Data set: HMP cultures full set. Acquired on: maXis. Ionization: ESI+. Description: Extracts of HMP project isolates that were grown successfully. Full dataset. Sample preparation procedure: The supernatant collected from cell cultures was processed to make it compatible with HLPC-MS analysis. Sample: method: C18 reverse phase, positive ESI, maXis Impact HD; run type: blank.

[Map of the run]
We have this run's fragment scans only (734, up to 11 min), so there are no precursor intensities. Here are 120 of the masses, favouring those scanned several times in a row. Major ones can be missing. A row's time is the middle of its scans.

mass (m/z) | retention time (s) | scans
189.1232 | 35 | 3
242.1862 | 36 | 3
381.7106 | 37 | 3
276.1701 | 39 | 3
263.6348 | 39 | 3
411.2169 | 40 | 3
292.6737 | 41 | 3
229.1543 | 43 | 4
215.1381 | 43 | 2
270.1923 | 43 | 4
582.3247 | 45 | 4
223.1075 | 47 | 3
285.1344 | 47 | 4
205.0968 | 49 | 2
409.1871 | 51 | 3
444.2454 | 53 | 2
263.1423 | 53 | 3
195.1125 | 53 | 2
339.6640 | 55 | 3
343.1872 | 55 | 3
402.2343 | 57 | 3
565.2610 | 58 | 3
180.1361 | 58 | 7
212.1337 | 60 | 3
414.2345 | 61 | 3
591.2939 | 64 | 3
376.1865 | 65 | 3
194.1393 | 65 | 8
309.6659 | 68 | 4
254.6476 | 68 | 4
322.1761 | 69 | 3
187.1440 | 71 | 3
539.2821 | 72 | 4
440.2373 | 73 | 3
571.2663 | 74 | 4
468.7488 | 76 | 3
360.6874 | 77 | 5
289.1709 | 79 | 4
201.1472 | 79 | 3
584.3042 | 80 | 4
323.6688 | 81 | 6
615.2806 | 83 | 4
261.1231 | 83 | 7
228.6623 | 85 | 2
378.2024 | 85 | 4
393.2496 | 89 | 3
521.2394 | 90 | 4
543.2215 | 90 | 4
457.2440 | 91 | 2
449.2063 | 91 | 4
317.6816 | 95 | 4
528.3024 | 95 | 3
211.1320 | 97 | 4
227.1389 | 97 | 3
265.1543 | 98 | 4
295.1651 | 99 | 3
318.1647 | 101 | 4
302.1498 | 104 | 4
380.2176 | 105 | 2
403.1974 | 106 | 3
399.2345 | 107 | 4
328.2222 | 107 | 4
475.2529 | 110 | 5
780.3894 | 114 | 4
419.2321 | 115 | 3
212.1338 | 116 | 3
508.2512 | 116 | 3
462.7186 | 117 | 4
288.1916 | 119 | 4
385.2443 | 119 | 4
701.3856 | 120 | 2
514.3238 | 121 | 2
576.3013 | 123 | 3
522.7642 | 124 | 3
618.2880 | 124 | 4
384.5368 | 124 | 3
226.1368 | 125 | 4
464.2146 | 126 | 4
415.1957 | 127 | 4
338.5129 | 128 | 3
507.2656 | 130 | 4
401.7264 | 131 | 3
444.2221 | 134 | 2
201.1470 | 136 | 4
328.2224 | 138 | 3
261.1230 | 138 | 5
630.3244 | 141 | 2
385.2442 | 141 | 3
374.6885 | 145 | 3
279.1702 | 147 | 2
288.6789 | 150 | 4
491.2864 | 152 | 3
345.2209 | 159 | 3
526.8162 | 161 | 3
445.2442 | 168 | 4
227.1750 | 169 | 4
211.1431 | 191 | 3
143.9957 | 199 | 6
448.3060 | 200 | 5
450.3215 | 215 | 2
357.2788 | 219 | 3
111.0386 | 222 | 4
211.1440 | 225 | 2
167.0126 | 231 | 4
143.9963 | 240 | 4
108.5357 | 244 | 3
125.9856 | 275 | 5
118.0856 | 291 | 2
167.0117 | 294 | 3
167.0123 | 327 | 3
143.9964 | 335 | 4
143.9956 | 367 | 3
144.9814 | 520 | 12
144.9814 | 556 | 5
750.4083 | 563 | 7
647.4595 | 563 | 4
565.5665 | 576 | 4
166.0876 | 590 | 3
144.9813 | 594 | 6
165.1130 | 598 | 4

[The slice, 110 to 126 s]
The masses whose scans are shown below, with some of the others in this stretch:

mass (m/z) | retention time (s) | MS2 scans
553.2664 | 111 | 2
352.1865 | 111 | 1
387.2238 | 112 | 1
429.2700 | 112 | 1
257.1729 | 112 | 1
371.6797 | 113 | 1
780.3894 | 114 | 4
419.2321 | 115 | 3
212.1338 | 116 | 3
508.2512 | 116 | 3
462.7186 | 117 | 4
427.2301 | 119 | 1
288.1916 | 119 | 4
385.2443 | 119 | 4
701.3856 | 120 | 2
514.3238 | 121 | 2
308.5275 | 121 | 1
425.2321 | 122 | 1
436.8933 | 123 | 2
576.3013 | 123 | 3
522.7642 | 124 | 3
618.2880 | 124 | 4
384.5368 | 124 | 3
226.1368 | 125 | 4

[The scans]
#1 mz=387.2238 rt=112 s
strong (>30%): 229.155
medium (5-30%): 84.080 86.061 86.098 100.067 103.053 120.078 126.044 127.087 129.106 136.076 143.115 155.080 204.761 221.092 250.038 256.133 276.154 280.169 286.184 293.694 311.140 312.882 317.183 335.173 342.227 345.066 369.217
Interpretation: Best ion formula, uncertain: C17H31N4O6+.
Peak assignments:
  84.080: C5H10N+
  86.061: C4H8NO+
  103.053: C8H7+
  127.087: C6H11N2O+
  136.076: C8H10NO+
  155.080: C7H11N2O2+
  229.155: C11H21N2O3+
  256.133: C16H18NO2+
  276.154: C11H22N3O5+

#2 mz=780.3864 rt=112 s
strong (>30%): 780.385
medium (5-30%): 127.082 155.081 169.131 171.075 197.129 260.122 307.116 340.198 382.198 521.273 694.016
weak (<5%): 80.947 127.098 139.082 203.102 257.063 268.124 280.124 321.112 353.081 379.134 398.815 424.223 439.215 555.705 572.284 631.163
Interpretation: C34H54N9O12+; most likely C34H53N9O12 as [M+H]+. No structure assigned. This scan alone may not settle the call.
Peak assignments:
  127.098: C5H11N4+
  155.081: C7H11N2O2+
  197.129: C10H17N2O2+
  780.385: precursor

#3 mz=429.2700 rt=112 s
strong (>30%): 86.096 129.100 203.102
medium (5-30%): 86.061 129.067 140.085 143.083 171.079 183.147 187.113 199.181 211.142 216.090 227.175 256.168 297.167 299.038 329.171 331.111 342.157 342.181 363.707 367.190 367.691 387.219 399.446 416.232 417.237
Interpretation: Best ion formula, uncertain: C20H37N4O6+.
Peak assignments:
  86.061: C4H8NO+
  86.096: C5H12N+
  171.079: C12H11O+
  183.147: C10H19N2O+
  199.181: C11H23N2O+
  203.102: C8H15N2O4+
  211.142: C11H19N2O2+
  216.090: C12H12N2O2+•
  227.175: C12H23N2O2+
  256.168: C17H22NO+
  329.171: C15H25N2O6+
  387.219: C17H31N4O6+

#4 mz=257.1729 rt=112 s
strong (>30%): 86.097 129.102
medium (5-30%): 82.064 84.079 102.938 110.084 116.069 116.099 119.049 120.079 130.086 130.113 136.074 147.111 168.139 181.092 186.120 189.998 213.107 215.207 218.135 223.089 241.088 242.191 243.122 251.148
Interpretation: Fragments with one fitting formula: 82.064 C5H8N+.

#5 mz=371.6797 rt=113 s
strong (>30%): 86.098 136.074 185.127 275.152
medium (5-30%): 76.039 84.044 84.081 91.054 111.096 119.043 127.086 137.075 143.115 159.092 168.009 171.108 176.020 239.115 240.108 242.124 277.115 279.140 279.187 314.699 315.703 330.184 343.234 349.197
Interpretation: Fragments with one fitting formula: 91.054 C7H7+, 84.081 C5H10N+, 84.044 C4H6NO+, 76.039 C2H6NO2+.

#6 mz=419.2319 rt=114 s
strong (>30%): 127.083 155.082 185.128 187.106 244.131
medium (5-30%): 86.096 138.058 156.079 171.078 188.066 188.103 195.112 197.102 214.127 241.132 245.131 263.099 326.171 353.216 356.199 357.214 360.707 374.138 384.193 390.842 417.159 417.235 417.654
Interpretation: Precursor loses H2O + NH3 to 384.193. Fragments with one fitting formula: 86.096 C5H12N+.

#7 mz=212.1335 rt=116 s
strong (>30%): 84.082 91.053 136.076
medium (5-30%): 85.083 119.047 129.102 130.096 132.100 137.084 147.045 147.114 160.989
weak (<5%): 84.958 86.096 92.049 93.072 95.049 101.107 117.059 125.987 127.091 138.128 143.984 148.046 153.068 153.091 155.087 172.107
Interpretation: No confident match or formula.

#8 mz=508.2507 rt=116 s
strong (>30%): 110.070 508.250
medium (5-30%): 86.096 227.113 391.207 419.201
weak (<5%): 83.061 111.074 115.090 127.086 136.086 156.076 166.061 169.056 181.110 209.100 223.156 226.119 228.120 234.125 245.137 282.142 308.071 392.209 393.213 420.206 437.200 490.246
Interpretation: C22H34N7O7+; most likely C22H33N7O7 as [M+H]+. No structure assigned. Class: Polypeptides.
Chance of each structure for C22H33N7O7 [M+H]+:
  0.12 CC(C)CC(NC(=O)CNC(=O)C1CCC(=O)N1)C(=O)NC(Cc1cnc[nH]1)C(=O)NC(C)C(=O)O (in silico)
  0.07 CCC(C)C(NC(=O)CNC(=O)C1CCC(=O)N1)C(=O)NC(Cc1cnc[nH]1)C(=O)NC(C)C(=O)O (in silico)
  0.81 none of these
Peak assignments:
  83.061: C4H7N2+
  86.096: C5H12N+
  110.070: C5H8N3+
  156.076: C6H10N3O2+
  209.100: C8H17O6+
  234.125: C17H16N+
  391.207: C18H27N6O4+
  419.201: C19H27N6O5+
  437.200: C20H29N4O7+
  508.250: precursor

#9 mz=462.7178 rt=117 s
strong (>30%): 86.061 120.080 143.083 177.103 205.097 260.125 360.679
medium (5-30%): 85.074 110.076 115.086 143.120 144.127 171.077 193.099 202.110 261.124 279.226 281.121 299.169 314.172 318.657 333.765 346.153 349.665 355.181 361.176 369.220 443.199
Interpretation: Fragments with one fitting formula: 115.086 C5H11N2O+, 86.061 C4H8NO+.

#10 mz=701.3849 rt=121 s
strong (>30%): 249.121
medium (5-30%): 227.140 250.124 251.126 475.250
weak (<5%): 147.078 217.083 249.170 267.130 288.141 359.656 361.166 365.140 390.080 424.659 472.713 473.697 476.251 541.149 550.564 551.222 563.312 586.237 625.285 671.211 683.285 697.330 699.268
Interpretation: Tentative formulas, best first: C44H50FN4O3+ 0.57; C41H51F2N4O4+ 0.40. Top candidate: [M+H]+ of C44H49FN4O3.

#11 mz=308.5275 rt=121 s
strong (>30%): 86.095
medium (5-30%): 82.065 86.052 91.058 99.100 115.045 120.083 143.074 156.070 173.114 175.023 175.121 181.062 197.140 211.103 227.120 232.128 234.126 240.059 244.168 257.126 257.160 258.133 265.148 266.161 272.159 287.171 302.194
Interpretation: Fragments with one fitting formula: 86.095 C5H12N+, 82.065 C5H8N+.

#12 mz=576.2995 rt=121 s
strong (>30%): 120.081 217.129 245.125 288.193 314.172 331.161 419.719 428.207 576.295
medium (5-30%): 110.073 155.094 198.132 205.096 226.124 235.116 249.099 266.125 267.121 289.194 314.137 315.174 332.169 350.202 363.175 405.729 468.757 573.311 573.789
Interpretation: Best ion formula, uncertain: C28H42N5O8+. This scan alone may not settle the call.
Peak assignments:
  205.096: C11H13N2O2+
  217.129: C8H17N4O3+
  235.116: C10H19O6+
  350.202: C13H28N5O6+
  363.175: C15H27N2O8+
  576.295: precursor

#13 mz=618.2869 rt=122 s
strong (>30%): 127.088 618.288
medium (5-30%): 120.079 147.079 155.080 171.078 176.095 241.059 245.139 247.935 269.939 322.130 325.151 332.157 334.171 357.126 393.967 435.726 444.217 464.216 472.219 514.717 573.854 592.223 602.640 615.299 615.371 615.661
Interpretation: Composition C28H40N7O9+; not identified further. This scan alone may not settle the call.

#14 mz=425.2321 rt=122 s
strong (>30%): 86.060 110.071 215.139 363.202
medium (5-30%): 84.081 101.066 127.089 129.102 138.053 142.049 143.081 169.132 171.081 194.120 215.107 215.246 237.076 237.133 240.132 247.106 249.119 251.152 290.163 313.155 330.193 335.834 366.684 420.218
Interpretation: Fragments with one fitting formula: 142.049 C6H8NO3+, 86.060 C4H8NO+, 84.081 C5H10N+.

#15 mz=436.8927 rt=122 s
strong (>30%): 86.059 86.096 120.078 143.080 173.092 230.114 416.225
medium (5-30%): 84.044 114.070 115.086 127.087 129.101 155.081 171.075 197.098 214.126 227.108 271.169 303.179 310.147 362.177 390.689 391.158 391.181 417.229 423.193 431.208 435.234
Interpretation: Fragments with one fitting formula: 127.087 C6H11N2O+, 115.086 C5H11N2O+, 86.096 C5H12N+, 86.059 C4H8NO+, 84.044 C4H6NO+.

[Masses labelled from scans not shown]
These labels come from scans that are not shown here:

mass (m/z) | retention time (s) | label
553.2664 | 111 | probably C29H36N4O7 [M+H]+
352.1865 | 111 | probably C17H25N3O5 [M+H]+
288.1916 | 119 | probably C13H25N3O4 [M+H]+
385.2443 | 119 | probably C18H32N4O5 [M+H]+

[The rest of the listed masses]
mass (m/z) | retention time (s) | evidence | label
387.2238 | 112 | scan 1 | tentatively C17H31N4O6+
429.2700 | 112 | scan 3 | tentatively C20H37N4O6+
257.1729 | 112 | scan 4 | unlabelled
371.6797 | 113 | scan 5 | unlabelled
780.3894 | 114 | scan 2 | probably C34H53N9O12 [M+H]+
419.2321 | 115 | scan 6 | unlabelled
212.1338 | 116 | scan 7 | unlabelled
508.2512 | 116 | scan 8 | probably C22H33N7O7 [M+H]+
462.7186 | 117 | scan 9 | unlabelled
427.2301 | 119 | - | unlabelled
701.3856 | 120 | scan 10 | unlabelled
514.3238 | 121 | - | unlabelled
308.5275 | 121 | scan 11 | unlabelled
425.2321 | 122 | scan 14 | unlabelled
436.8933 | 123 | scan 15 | unlabelled
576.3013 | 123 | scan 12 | tentatively C28H42N5O8+
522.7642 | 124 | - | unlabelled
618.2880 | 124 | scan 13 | probably C28H40N7O9+
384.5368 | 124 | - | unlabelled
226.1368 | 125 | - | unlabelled